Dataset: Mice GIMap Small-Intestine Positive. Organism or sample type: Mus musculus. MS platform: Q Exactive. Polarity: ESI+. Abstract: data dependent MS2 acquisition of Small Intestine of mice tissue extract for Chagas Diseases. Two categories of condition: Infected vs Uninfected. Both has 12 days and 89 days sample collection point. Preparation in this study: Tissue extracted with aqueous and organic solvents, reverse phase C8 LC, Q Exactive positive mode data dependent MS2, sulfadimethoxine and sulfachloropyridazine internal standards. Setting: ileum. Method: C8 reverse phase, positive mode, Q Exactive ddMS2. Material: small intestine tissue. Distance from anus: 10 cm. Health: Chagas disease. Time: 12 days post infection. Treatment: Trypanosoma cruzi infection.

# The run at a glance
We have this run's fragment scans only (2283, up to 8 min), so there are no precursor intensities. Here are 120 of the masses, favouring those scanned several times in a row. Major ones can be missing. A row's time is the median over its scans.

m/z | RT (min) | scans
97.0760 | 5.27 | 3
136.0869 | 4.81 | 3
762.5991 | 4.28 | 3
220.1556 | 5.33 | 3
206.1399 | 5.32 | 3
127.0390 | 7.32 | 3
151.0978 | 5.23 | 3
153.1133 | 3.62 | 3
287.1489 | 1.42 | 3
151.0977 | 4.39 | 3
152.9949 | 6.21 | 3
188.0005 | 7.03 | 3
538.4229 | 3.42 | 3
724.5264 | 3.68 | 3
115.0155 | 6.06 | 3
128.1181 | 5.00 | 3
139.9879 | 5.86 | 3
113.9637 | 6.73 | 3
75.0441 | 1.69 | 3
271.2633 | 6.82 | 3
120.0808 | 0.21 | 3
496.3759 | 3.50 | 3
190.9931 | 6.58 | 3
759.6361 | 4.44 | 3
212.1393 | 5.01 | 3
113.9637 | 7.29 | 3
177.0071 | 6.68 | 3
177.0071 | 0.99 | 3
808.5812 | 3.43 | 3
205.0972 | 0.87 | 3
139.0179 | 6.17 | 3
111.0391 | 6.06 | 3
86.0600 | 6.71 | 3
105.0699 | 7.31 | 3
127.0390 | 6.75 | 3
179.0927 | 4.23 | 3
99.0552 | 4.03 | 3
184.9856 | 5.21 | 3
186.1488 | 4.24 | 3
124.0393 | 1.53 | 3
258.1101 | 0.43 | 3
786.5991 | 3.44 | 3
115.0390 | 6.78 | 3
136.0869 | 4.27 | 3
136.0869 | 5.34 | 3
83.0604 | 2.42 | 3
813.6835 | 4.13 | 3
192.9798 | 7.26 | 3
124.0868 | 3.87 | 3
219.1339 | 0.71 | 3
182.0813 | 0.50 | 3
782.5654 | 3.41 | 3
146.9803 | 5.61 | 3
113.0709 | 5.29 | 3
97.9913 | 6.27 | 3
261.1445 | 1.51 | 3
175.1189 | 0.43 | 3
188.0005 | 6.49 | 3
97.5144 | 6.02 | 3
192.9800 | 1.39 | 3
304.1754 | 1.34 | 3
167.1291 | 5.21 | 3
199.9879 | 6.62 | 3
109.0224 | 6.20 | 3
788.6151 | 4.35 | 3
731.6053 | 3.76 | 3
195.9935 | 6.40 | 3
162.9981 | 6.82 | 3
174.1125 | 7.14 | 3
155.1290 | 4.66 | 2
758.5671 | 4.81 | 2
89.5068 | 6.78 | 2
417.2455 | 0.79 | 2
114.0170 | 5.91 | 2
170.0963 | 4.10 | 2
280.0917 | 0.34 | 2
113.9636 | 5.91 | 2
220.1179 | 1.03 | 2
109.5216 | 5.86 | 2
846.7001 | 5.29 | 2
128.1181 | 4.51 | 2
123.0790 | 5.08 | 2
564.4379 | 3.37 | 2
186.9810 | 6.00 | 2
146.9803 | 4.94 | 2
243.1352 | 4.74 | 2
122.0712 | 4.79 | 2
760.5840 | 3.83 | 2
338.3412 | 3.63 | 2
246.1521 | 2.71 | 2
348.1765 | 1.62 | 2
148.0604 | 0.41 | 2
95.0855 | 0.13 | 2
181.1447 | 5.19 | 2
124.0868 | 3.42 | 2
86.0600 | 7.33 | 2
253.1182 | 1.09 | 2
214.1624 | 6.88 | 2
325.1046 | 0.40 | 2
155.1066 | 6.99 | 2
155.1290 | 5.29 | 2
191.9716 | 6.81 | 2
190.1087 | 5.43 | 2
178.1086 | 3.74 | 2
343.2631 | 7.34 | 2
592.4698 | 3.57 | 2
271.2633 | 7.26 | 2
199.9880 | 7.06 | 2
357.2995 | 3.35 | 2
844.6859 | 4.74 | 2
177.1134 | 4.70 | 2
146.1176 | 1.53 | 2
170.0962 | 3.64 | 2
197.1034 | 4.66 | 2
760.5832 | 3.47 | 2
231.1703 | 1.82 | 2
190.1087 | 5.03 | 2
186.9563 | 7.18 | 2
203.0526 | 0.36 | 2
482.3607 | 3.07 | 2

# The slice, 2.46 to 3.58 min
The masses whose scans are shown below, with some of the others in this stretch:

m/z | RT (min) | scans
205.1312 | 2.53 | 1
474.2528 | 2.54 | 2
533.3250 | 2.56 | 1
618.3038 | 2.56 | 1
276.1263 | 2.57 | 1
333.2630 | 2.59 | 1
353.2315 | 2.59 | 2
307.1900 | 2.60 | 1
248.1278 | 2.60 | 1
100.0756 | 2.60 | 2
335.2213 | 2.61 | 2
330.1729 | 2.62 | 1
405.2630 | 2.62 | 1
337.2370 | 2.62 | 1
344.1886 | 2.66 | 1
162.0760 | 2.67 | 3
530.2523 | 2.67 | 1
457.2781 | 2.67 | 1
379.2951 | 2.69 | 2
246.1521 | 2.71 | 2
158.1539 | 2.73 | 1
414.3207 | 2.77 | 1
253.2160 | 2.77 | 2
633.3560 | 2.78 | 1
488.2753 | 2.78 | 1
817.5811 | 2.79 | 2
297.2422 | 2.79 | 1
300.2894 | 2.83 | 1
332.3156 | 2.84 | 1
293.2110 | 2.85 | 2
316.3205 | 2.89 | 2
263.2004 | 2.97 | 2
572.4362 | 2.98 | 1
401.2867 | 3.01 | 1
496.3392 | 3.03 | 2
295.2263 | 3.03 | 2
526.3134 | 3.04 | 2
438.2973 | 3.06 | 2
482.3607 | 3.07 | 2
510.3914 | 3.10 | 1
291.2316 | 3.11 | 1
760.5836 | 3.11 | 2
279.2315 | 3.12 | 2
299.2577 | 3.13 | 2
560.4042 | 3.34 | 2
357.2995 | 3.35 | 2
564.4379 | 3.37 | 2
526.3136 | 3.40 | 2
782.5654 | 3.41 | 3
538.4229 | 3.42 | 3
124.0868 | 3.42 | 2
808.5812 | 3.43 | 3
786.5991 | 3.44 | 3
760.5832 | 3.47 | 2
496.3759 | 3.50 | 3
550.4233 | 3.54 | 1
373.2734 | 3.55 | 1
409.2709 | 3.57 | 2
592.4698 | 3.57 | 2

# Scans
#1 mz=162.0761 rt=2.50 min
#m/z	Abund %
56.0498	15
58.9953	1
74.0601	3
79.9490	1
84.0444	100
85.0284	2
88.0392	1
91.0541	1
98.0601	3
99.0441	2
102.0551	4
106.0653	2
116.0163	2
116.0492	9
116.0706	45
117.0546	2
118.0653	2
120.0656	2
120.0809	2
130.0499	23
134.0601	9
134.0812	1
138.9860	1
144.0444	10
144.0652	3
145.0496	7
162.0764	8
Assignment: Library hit: Glutamic acid gamma methyl ester; C6H11NO4; [M+H]+; C(CC(N)C(=O)O)C(=O)OC.
Fragment ions:
56.0498 = C3H6N+ (loss of C3H6O4)
84.0444 = C4H6NO+ (loss of C2H6O3)
85.0284 = C4H5O2+ (loss of C2H7NO2)
98.0601 = C5H8NO+ (loss of CH2O2 + H2O)
99.0441 = C5H7O2+ (loss of CH5NO2)
102.0551 = C4H8NO2+ from *CCC(N)C(=O)O
116.0706 = C5H10NO2+ (loss of CH2O2)
130.0499 = C5H8NO3+ (loss of CH4O)
144.0652 = C6H10NO3+ (loss of H2O)
145.0496 = C6H9O4+ (loss of NH3)
162.0764 = C6H12NO4+ precursor

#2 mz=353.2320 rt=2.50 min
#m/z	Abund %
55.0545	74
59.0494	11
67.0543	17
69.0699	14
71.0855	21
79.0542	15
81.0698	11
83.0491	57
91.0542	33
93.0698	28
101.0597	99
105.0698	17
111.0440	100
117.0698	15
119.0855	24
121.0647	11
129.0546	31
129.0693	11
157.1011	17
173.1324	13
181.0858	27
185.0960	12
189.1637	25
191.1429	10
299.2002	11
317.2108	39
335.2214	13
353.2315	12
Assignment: Ion formula C20H33O5+; adduct and structure open.
Fragment ions:
55.0545 = C4H7+
59.0494 = C3H7O+
67.0543 = C5H7+
69.0699 = C5H9+
71.0855 = C5H11+
79.0542 = C6H7+
81.0698 = C6H9+
83.0491 = C5H7O+
91.0542 = C7H7+
93.0698 = C7H9+
101.0597 = C5H9O2+
105.0698 = C8H9+
111.0440 = C6H7O2+
117.0698 = C9H9+
119.0855 = C9H11+
121.0647 = C8H9O+
129.0546 = C6H9O3+
129.0693 = C10H9+
157.1011 = C12H13+
173.1324 = C13H17+ (loss of C7H16O5)
181.0858 = C10H13O3+ (loss of C10H20O2)
185.0960 = C13H13O+
189.1637 = C14H21+ (loss of C6H12O5)
191.1429 = C13H19O+ (loss of C7H14O4)
299.2002 = C20H27O2+ (loss of 3 H2O)
317.2108 = C20H29O3+ (loss of 2 H2O)
335.2214 = C20H31O4+ (loss of H2O)
353.2315 = C20H33O5+ precursor

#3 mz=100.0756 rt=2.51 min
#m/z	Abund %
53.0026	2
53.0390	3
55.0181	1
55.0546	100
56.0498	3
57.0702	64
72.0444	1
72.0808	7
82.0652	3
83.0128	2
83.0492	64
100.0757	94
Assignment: Ion formula C5H10NO+; adduct and structure open.
Fragment ions:
55.0546 = C4H7+ (loss of CH3NO)
57.0702 = C4H9+ (loss of HNCO)
72.0808 = C4H10N+ (loss of CO)
83.0492 = C5H7O+ (loss of NH3)
100.0757 = C5H10NO+ precursor

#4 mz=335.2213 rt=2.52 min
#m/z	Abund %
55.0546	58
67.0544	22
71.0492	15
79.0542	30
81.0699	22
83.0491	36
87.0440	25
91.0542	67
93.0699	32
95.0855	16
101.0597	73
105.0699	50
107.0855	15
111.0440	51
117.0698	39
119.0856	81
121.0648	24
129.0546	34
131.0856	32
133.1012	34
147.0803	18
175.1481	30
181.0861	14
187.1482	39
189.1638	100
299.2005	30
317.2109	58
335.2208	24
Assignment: Ion formula C20H31O4+; adduct and structure open.
Fragment ions:
55.0546 = C4H7+
67.0544 = C5H7+
71.0492 = C4H7O+
79.0542 = C6H7+
81.0699 = C6H9+
83.0491 = C5H7O+
87.0440 = C4H7O2+
91.0542 = C7H7+
93.0699 = C7H9+
95.0855 = C7H11+
101.0597 = C5H9O2+
105.0699 = C8H9+
107.0855 = C8H11+
111.0440 = C6H7O2+
117.0698 = C9H9+
119.0856 = C9H11+
121.0648 = C8H9O+
129.0546 = C6H9O3+
131.0856 = C10H11+
133.1012 = C10H13+
147.0803 = C10H11O+ (loss of C10H20O3)
175.1481 = C13H19+ (loss of C7H12O4)
181.0861 = C10H13O3+ (loss of C10H18O)
187.1482 = C14H19+ (loss of C6H12O4)
189.1638 = C14H21+ (loss of C6H10O4)
299.2005 = C20H27O2+ (loss of 2 H2O)
317.2109 = C20H29O3+ (loss of H2O)
335.2208 = C20H31O4+ precursor
Chance of each structure for C20H32O5 [M+H-H2O]+:
0.28 PGI2, CCCCCC(O)C=CC1C(O)CC2OC(=CCCCC(=O)O)CC21
0.06 CCCCCC(O)C=CC1C(O)CC2OC(=CCCC(=O)O)CCC21
0.66 other

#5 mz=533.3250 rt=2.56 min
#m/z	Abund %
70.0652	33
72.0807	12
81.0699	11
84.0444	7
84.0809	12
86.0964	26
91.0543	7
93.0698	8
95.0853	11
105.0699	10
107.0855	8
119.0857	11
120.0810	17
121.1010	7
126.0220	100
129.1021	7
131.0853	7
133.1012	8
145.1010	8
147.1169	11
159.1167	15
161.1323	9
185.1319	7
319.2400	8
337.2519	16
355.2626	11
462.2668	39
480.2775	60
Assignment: Ion C26H49N2O7S+, likely [M+NH4]+ of C26H45NO7S; structure open. Class: Steroids and steroid derivatives.
Fragment ions:
70.0652 = C4H8N+
72.0807 = C4H10N+
81.0699 = C6H9+
84.0444 = C4H6NO+
84.0809 = C5H10N+
86.0964 = C5H12N+
91.0543 = C7H7+
93.0698 = C7H9+
95.0853 = C7H11+
105.0699 = C8H9+
107.0855 = C8H11+
119.0857 = C9H11+
120.0810 = C8H10N+
121.1010 = C9H13+
126.0220 = C2H8NO3S+
129.1021 = C6H13N2O+
131.0853 = C10H11+
133.1012 = C10H13+
145.1010 = C11H13+
147.1169 = C11H15+
159.1167 = C12H15+
161.1323 = C12H17+
185.1319 = C14H17+
355.2626 = C24H35O2+
462.2668 = C26H40NO4S+
480.2775 = C26H42NO5S+ (loss of 2 H2O + NH3)
Chance of each structure for C26H45NO7S [M+NH4]+:
0.13 CC(CCC(=O)NCCS(=O)(=O)O)C1CCC2C3(O)CCC4CC(O)CCC4(C)C3CC(O)C12C
0.05 CC1CC(O)CC2CC(O)C3C(CC(O)C4(C)C(C(C)CCC(=O)NCCS(=O)(=O)O)CCC34)C12
0.04 taurohyocholic acid, CC(CCC(=O)NCCS(=O)(=O)O)C1CCC2C3C(O)C(O)C4CC(O)CCC4(C)C3CCC12C
0.03 CC(CCC(=O)NCCS(=O)(=O)O)C1CCC2(O)C3C(O)CC4CC(O)CCC4(C)C3CCC12C
0.75 other

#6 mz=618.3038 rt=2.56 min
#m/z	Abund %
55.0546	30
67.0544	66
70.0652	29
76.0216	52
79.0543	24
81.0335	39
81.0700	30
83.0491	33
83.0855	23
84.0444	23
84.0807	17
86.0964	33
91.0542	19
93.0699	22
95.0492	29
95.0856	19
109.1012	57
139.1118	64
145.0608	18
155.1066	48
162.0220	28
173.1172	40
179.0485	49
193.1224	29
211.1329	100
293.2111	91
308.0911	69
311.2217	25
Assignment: Fragments with one fitting formula: 173.1172 C9H17O3+, 155.1066 C9H15O2+, 145.0608 C5H9N2O3+, 139.1118 C9H15O+, 109.1012 C8H13+, 95.0856 C7H11+, 95.0492 C6H7O+, 93.0699 C7H9+, 91.0542 C7H7+, 86.0964 C5H12N+, 84.0807 C5H10N+, 84.0444 C4H6NO+, 83.0855 C6H11+, 83.0491 C5H7O+, 81.0700 C6H9+, 81.0335 C5H5O+, 79.0543 C6H7+, 70.0652 C4H8N+, 67.0544 C5H7+, 55.0546 C4H7+. Often a marker: 91.0542 (benzyl or tropylium), 86.0964 (leucine or isoleucine immonium), 84.0807 (lysine or pipecolate immonium); isomers are possible. No confident formula. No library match.

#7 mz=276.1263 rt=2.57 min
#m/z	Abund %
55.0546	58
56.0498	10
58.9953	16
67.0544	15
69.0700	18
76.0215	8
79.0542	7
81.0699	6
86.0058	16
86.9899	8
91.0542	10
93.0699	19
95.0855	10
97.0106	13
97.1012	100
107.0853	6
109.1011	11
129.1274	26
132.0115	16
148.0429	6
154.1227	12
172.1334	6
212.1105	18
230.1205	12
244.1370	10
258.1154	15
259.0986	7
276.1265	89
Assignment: Ion formula C12H22NO4S+; adduct and structure open. Class: Carboxylic acids and derivatives.
Fragment ions:
55.0546 = C4H7+
56.0498 = C3H6N+
58.9953 = C2H3S+
67.0544 = C5H7+
69.0700 = C5H9+
76.0215 = C2H6NS+
79.0542 = C6H7+ (loss of C6H15NO4S)
81.0699 = C6H9+ (loss of C6H13NO4S)
86.0058 = C3H4NS+ (loss of C9H18O4)
86.9899 = C3H3OS+ (loss of C9H19NO3)
91.0542 = C7H7+
93.0699 = C7H9+ (loss of C5H13NO4S)
95.0855 = C7H11+ (loss of C5H11NO4S)
97.0106 = C5H5S+ (loss of C7H17NO4)
97.1012 = C7H13+ (loss of C5H9NO4S)
107.0853 = C8H11+ (loss of C4H11NO4S)
109.1011 = C8H13+ (loss of C4H9NO4S)
129.1274 = C8H17O+ (loss of C4H5NO3S)
132.0115 = C4H6NO2S+ (loss of C8H16O2)
148.0429 = C5H10NO2S+ (loss of C7H12O2)
154.1227 = C9H16NO+ (loss of C3H6O3S)
172.1334 = C9H18NO2+ (loss of C3H4O2S)
212.1105 = C11H18NOS+ (loss of CH2O2 + H2O)
230.1205 = C11H20NO2S+ (loss of CH2O2)
258.1154 = C12H20NO3S+ (loss of H2O)
276.1265 = C12H22NO4S+ precursor

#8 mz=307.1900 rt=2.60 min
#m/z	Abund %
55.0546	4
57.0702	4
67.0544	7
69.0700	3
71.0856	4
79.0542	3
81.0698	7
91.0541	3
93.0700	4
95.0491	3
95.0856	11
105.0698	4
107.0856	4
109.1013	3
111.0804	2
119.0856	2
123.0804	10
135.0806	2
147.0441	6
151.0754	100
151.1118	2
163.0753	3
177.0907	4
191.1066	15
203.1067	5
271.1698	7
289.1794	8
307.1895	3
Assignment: Tentatively 5'-Carboxy-gamma-chromanol, Cc1c(O)cc2c(c1C)OC(C)(CCCC(C)C(=O)O)CC2 (C18H26O4, [M+H]+).
Fragment ions:
55.0546 = C4H7+
57.0702 = C4H9+
67.0544 = C5H7+
81.0698 = C6H9+
93.0700 = C7H9+
95.0856 = C7H11+
105.0698 = C8H9+
123.0804 = C8H11O+ (loss of C10H16O3)
147.0441 = C9H7O2+ (loss of C9H20O2)
151.0754 = C9H11O2+ (loss of C9H16O2)
177.0907 = C11H13O2+ (loss of C7H14O2)
191.1066 = C12H15O2+ (loss of C6H12O2)
203.1067 = C13H15O2+ (loss of C5H12O2)
271.1698 = C18H23O2+ (loss of 2 H2O)
289.1794 = C18H25O3+ (loss of H2O)
307.1895 = C18H27O4+ precursor
Chance of each structure for C18H26O4 [M+H]+:
0.64 5'-Carboxy-gamma-chromanol, Cc1c(O)cc2c(c1C)OC(C)(CCCC(C)C(=O)O)CC2
0.36 other

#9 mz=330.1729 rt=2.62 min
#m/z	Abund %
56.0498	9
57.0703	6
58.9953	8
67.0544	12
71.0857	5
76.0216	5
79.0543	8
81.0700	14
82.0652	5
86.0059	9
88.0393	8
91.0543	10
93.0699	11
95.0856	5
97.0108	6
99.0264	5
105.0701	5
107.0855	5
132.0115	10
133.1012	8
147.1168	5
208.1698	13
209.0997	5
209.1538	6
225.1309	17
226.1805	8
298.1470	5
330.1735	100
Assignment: Ion formula C16H28NO4S+; adduct and structure open. A better scan would help confirm this.
Fragment ions:
56.0498 = C3H6N+
57.0703 = C4H9+
58.9953 = C2H3S+
67.0544 = C5H7+
71.0857 = C5H11+
76.0216 = C2H6NS+
79.0543 = C6H7+
81.0700 = C6H9+
82.0652 = C5H8N+
86.0059 = C3H4NS+
88.0393 = C3H6NO2+
91.0543 = C7H7+
93.0699 = C7H9+
95.0856 = C7H11+
97.0108 = C5H5S+
99.0264 = C5H7S+
105.0701 = C8H9+
107.0855 = C8H11+
132.0115 = C4H6NO2S+ (loss of C12H22O2)
133.1012 = C10H13+ (loss of C6H15NO4S)
147.1168 = C11H15+ (loss of C5H13NO4S)
208.1698 = C13H22NO+ (loss of C3H6O3S)
209.0997 = C12H17OS+ (loss of C4H11NO3)
209.1538 = C13H21O2+ (loss of C3H7NO2S)
225.1309 = C13H21OS+ (loss of C3H7NO3)
226.1805 = C13H24NO2+ (loss of C3H4O2S)
298.1470 = C15H24NO3S+ (loss of CH4O)
330.1735 = C16H28NO4S+ precursor

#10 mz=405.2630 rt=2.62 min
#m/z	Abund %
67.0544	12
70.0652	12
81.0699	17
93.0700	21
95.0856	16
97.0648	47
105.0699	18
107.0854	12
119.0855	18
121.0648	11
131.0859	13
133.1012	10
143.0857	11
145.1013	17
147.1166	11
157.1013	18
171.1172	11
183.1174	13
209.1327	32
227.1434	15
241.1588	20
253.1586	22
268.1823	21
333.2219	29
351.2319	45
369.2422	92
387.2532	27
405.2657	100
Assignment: Neutral losses: H2O to 387.2532, 2 H2O to 369.2422, 3 H2O to 351.2319. Fragments with one fitting formula: 171.1172 C13H15+, 157.1013 C12H13+, 147.1166 C11H15+, 145.1013 C11H13+, 143.0857 C11H11+, 133.1012 C10H13+, 131.0859 C10H11+, 121.0648 C8H9O+, 119.0855 C9H11+, 107.0854 C8H11+, 105.0699 C8H9+, 97.0648 C6H9O+, 95.0856 C7H11+, 93.0700 C7H9+, 81.0699 C6H9+, 70.0652 C4H8N+, 67.0544 C5H7+. No confident formula. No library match.

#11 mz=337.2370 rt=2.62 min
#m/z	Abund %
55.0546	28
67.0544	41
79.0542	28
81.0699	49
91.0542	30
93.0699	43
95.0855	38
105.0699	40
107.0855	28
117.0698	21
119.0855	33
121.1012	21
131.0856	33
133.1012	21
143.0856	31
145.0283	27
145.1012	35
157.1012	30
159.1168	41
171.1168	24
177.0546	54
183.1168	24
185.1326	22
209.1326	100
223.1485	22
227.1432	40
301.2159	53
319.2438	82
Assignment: Ion formula C20H33O4+; adduct and structure open.
Fragment ions:
55.0546 = C4H7+
67.0544 = C5H7+
79.0542 = C6H7+
81.0699 = C6H9+
91.0542 = C7H7+
93.0699 = C7H9+
95.0855 = C7H11+
105.0699 = C8H9+
107.0855 = C8H11+
117.0698 = C9H9+
119.0855 = C9H11+
121.1012 = C9H13+
131.0856 = C10H11+
133.1012 = C10H13+
143.0856 = C11H11+
145.0283 = C9H5O2+
145.1012 = C11H13+ (loss of C9H20O4)
157.1012 = C12H13+
159.1168 = C12H15+ (loss of C8H18O4)
171.1168 = C13H15+
177.0546 = C10H9O3+
183.1168 = C14H15+
185.1326 = C14H17+
223.1485 = C17H19+
301.2159 = C20H29O2+ (loss of 2 H2O)
Chance of each structure:
0.14 dinoprost, CCCCCC(O)C=CC1C(O)CC(O)C1CC=CCCCC(=O)O as [M+H-H2O]+
0.03 PGB1, CCCCCC(O)C=CC1=C(CCCCCCC(=O)O)C(=O)CC1 as [M+H]+
0.83 other

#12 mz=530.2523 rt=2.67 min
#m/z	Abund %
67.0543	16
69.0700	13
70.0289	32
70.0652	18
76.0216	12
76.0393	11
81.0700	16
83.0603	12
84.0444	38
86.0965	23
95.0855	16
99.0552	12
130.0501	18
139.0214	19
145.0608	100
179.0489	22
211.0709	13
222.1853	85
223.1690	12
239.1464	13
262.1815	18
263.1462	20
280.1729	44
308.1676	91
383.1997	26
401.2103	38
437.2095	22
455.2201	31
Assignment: Neutral losses: C2H5NO2 to 455.2201, C5H7NO3 to 401.2103. Fragments with one fitting formula: 145.0608 C5H9N2O3+, 130.0501 C5H8NO3+, 99.0552 C4H7N2O+, 95.0855 C7H11+, 86.0965 C5H12N+, 84.0444 C4H6NO+, 83.0603 C4H7N2+, 81.0700 C6H9+, 76.0393 C2H6NO2+, 70.0652 C4H8N+, 70.0289 C3H4NO+, 69.0700 C5H9+, 67.0543 C5H7+. Often a marker: 86.0965 (leucine or isoleucine immonium), 84.0444 (glutamate or glutamine fragment), 70.0652 (proline immonium); isomers are possible. Candidate ion formulas, none certain: C24H40N3O8S+ 0.46. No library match.

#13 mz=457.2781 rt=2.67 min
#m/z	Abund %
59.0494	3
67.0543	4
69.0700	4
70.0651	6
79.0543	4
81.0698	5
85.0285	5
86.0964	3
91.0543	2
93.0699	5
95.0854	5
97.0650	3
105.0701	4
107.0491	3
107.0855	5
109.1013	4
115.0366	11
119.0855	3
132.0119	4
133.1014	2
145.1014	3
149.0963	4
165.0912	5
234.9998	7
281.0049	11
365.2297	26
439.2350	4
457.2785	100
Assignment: Fragments with one fitting formula: 165.0912 C10H13O2+, 149.0963 C10H13O+, 145.1014 C11H13+, 133.1014 C10H13+, 119.0855 C9H11+, 109.1013 C8H13+, 107.0855 C8H11+, 107.0491 C7H7O+, 105.0701 C8H9+, 97.0650 C6H9O+, 95.0854 C7H11+, 93.0699 C7H9+, 91.0543 C7H7+, 86.0964 C5H12N+, 85.0285 C4H5O2+, 81.0698 C6H9+, 79.0543 C6H7+, 70.0651 C4H8N+, 69.0700 C5H9+, 67.0543 C5H7+, 59.0494 C3H7O+. Often a marker: 70.0651 (proline immonium); isomers are possible. No confident formula. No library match.

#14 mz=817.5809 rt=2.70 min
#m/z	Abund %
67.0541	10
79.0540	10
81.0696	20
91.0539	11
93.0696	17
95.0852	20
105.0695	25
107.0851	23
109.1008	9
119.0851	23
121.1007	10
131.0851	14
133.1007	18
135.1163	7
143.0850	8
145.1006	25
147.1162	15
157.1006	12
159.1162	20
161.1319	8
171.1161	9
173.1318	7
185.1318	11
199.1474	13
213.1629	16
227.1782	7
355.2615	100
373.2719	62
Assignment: Ion formula C48H81O10+; adduct and structure open. Class: Steroids and steroid derivatives.
Fragment ions:
67.0541 = C5H7+
79.0540 = C6H7+
81.0696 = C6H9+
91.0539 = C7H7+
93.0696 = C7H9+
95.0852 = C7H11+
105.0695 = C8H9+
107.0851 = C8H11+
109.1008 = C8H13+
119.0851 = C9H11+
121.1007 = C9H13+
131.0851 = C10H11+
133.1007 = C10H13+
135.1163 = C10H15+
143.0850 = C11H11+
145.1006 = C11H13+
147.1162 = C11H15+
157.1006 = C12H13+
159.1162 = C12H15+
161.1319 = C12H17+
171.1161 = C13H15+
173.1318 = C13H17+
185.1318 = C14H17+
199.1474 = C15H19+
213.1629 = C16H21+

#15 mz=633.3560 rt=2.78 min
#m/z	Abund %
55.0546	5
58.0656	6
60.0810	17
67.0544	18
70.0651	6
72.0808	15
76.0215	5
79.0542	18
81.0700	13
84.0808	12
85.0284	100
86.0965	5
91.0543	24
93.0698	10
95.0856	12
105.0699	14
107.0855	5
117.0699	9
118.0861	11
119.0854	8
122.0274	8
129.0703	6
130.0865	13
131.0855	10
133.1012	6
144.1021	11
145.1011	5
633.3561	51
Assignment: Fragments with one fitting formula: 144.1021 C7H14NO2+, 133.1012 C10H13+, 131.0855 C10H11+, 130.0865 C6H12NO2+, 129.0703 C10H9+, 119.0854 C9H11+, 118.0861 C5H12NO2+, 117.0699 C9H9+, 107.0855 C8H11+, 105.0699 C8H9+, 95.0856 C7H11+, 93.0698 C7H9+, 91.0543 C7H7+, 86.0965 C5H12N+, 85.0284 C4H5O2+, 84.0808 C5H10N+, 81.0700 C6H9+, 79.0542 C6H7+, 72.0808 C4H10N+, 70.0651 C4H8N+, 67.0544 C5H7+, 60.0810 C3H10N+, 58.0656 C3H8N+. Often a marker: 91.0543 (benzyl or tropylium), 85.0284 (the acylcarnitine marker); isomers are possible. Candidate ion formulas, none certain: C34H53N2O7S+ 0.33. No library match.

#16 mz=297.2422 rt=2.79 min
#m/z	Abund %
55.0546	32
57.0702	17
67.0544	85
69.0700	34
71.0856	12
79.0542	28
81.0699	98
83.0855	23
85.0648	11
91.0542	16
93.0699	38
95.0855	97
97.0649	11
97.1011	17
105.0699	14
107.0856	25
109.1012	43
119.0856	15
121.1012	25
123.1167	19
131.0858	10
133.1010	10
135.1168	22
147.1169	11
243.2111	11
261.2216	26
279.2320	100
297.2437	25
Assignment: Tentatively the lipid FA 18:1;O2 (C18H34O4, [M+H-H2O]+).
Fragment ions:
55.0546 = C4H7+
57.0702 = C4H9+
67.0544 = C5H7+
69.0700 = C5H9+
71.0856 = C5H11+
79.0542 = C6H7+
81.0699 = C6H9+
83.0855 = C6H11+
85.0648 = C5H9O+
91.0542 = C7H7+
93.0699 = C7H9+
95.0855 = C7H11+
97.0649 = C6H9O+
97.1011 = C7H13+
105.0699 = C8H9+
107.0856 = C8H11+ (loss of C10H22O3)
109.1012 = C8H13+ (loss of C10H20O3)
119.0856 = C9H11+
121.1012 = C9H13+ (loss of C9H20O3)
123.1167 = C9H15+ (loss of C9H18O3)
131.0858 = C10H11+
133.1010 = C10H13+
135.1168 = C10H15+ (loss of C8H18O3)
147.1169 = C11H15+
243.2111 = C18H27+ (loss of 3 H2O)
261.2216 = C18H29O+ (loss of 2 H2O)
279.2320 = C18H31O2+ (loss of H2O)
297.2437 = C18H33O3+ precursor

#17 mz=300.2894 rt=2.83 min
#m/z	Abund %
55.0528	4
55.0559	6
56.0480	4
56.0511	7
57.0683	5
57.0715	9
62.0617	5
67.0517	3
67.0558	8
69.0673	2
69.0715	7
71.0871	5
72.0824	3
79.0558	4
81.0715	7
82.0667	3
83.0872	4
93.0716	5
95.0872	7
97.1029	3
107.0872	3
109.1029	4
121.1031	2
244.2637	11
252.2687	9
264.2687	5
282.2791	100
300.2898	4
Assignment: Ion C18H38NO2+, likely [M+H]+ of C18H37NO2; structure open.
Fragment ions:
244.2637 = C15H34NO+ (loss of C3H4O)
252.2687 = C17H34N+ (loss of CH4O2)
264.2687 = C18H34N+ (loss of 2 H2O)
282.2791 = C18H36NO+ (loss of H2O)
300.2898 = C18H38NO2+ precursor

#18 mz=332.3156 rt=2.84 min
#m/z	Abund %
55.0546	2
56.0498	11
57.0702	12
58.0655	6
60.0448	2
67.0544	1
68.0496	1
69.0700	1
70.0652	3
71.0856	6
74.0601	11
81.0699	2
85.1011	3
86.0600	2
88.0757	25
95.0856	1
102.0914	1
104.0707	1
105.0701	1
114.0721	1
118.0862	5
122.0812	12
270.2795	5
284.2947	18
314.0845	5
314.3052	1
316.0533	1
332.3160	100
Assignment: Ion formula C19H42NO3+; adduct and structure open. Class: Organonitrogen compounds. A better scan would help confirm this.
Fragment ions:
55.0546 = C4H7+
56.0498 = C3H6N+
57.0702 = C4H9+
58.0655 = C3H8N+
60.0448 = C2H6NO+
67.0544 = C5H7+
68.0496 = C4H6N+
69.0700 = C5H9+
70.0652 = C4H8N+
71.0856 = C5H11+
74.0601 = C3H8NO+
81.0699 = C6H9+
85.1011 = C6H13+
86.0600 = C4H8NO+
88.0757 = C4H10NO+
95.0856 = C7H11+
102.0914 = C5H12NO+
118.0862 = C5H12NO2+
122.0812 = C4H12NO3+
270.2795 = C17H36NO+ (loss of C2H6O2)
284.2947 = C18H38NO+ (loss of CH4O2)
314.3052 = C19H40NO2+ (loss of H2O)
332.3160 = C19H42NO3+ precursor

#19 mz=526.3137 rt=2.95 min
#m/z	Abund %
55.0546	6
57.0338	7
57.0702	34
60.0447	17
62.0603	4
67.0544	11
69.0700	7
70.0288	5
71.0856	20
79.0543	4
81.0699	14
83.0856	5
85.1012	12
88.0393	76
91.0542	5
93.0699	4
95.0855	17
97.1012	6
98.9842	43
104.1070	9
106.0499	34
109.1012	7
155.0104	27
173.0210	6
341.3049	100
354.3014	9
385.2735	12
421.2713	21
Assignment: Tentatively the lipid LPS 18:0 (C24H48NO9P, [M+H]+).
Fragment ions:
55.0546 = C4H7+
57.0338 = C3H5O+
57.0702 = C4H9+
60.0447 = C2H6NO+
62.0603 = C2H8NO+
67.0544 = C5H7+
69.0700 = C5H9+
70.0288 = C3H4NO+
71.0856 = C5H11+
81.0699 = C6H9+
83.0856 = C6H11+
85.1012 = C6H13+
88.0393 = C3H6NO2+
91.0542 = C7H7+
95.0855 = C7H11+
97.1012 = C7H13+
98.9842 = H4O4P+
104.1070 = C5H14NO+
106.0499 = C3H8NO3+
109.1012 = C8H13+
155.0104 = C3H8O5P+
173.0210 = C3H10O6P+
341.3049 = C21H41O3+ (loss of C3H8NO6P)
354.3014 = C21H40NO3+ (loss of C3H9O6P)
421.2713 = C21H42O6P+ (loss of C3H7NO3)

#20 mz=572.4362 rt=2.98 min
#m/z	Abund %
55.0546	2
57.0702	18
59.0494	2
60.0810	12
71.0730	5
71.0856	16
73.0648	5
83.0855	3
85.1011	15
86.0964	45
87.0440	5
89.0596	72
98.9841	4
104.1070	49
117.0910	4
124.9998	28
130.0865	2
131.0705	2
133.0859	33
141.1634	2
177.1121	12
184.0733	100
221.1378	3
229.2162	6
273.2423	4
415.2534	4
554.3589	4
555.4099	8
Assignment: Fragments with one fitting formula: 133.0859 C6H13O3+, 104.1070 C5H14NO+, 89.0596 C4H9O2+, 86.0964 C5H12N+, 85.1011 C6H13+, 71.0856 C5H11+, 60.0810 C3H10N+, 57.0702 C4H9+. Often a marker: 133.0859 (polyethylene glycol unit), 104.1070 (choline), 89.0596 (polyethylene glycol unit); isomers are possible. No confident formula. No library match.

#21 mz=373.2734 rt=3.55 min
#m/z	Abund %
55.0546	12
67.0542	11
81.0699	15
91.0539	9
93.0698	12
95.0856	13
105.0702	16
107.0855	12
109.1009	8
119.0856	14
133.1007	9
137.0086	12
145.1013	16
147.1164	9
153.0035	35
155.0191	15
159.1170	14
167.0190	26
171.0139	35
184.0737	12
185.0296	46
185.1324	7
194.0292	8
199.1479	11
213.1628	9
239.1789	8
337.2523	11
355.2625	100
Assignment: Ion formula C24H37O3+; adduct and structure open. Class: Steroids and steroid derivatives. May be an in-source fragment.
Fragment ions:
55.0546 = C4H7+
67.0542 = C5H7+
81.0699 = C6H9+
91.0539 = C7H7+
93.0698 = C7H9+
95.0856 = C7H11+
105.0702 = C8H9+
107.0855 = C8H11+
109.1009 = C8H13+
119.0856 = C9H11+
133.1007 = C10H13+
145.1013 = C11H13+
147.1164 = C11H15+
159.1170 = C12H15+
185.1324 = C14H17+ (loss of C10H20O3)
199.1479 = C15H19+ (loss of C9H18O3)
239.1789 = C18H23+ (loss of C6H14O3)
337.2523 = C24H33O+ (loss of 2 H2O)
355.2625 = C24H35O2+ (loss of H2O)

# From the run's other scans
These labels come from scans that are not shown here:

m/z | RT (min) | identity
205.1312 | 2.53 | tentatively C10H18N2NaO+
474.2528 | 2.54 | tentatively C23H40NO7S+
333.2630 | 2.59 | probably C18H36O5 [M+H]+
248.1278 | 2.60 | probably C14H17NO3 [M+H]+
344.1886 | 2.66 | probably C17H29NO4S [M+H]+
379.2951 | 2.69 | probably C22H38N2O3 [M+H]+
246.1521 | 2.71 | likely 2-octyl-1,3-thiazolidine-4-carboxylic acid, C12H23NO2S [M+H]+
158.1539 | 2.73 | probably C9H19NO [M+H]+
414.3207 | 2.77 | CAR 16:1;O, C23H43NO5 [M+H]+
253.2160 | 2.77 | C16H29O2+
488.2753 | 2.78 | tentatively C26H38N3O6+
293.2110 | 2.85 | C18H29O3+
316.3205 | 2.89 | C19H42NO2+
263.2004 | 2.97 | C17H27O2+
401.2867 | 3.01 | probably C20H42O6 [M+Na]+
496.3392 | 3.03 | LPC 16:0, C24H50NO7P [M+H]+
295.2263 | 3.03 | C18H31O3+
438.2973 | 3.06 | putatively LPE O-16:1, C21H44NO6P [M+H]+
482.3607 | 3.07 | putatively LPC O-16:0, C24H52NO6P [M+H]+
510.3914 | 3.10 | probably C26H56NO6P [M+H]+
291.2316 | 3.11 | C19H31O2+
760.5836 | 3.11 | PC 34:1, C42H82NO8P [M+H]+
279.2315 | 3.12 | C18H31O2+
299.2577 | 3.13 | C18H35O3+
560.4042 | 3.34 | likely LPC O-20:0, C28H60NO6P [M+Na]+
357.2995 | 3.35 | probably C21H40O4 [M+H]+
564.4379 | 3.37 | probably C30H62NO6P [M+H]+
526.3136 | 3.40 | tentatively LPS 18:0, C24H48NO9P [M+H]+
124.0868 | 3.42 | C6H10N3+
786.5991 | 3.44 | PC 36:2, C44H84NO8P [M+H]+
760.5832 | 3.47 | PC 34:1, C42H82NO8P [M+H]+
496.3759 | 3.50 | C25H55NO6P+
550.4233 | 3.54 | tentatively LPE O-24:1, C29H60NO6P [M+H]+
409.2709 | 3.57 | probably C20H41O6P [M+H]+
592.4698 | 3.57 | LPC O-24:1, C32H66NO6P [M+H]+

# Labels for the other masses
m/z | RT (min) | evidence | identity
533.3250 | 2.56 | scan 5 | probably C26H45NO7S [M+NH4]+
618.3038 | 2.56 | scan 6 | unassigned
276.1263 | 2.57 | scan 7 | C12H22NO4S+
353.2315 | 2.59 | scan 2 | C20H33O5+
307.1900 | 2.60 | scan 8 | tentatively 5'-Carboxy-gamma-chromanol, C18H26O4 [M+H]+
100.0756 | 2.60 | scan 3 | C5H10NO+
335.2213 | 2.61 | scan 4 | C20H31O4+
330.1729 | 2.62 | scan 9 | probably C16H28NO4S+
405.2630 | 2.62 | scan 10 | unassigned
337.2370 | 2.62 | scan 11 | C20H33O4+
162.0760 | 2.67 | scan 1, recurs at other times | putatively Glutamic acid gamma methyl ester, C6H11NO4 [M+H]+ (perhaps background, or a peak's tail)
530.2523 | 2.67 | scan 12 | unassigned
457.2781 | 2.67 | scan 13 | unassigned
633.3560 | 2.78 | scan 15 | unassigned
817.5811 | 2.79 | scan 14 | C48H81O10+
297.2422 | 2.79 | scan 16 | tentatively FA 18:1;O2, C18H34O4 [M+H-H2O]+
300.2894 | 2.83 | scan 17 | probably C18H37NO2 [M+H]+
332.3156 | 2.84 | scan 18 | probably C19H42NO3+
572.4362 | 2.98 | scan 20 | unassigned
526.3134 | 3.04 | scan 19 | tentatively LPS 18:0, C24H48NO9P [M+H]+
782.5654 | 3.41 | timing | probably [M+Na]+ of the molecule that gives 760.5832 (PC 34:1)
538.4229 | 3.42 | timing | probably [M+H]+ of the molecule that gives 560.4042 (likely LPC O-20:0)
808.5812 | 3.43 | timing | probably [M+Na]+ of the molecule that gives 786.5991 (PC 36:2)
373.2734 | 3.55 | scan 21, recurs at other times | C24H37O3+ (perhaps background, or a peak's tail)

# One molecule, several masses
- At 3.34 min, 2 masses probably come from one molecule, likely LPC O-20:0 (C28H60NO6P): 560.4042 [M+Na]+ and 538.4229 [M+H]+.
- At 3.44 min, 2 masses probably come from one molecule, PC 36:2 (C44H84NO8P): 786.5991 [M+H]+ and 808.5812 [M+Na]+.
- At 3.47 min, 2 masses probably come from one molecule, PC 34:1 (C42H82NO8P): 760.5832 [M+H]+ and 782.5654 [M+Na]+.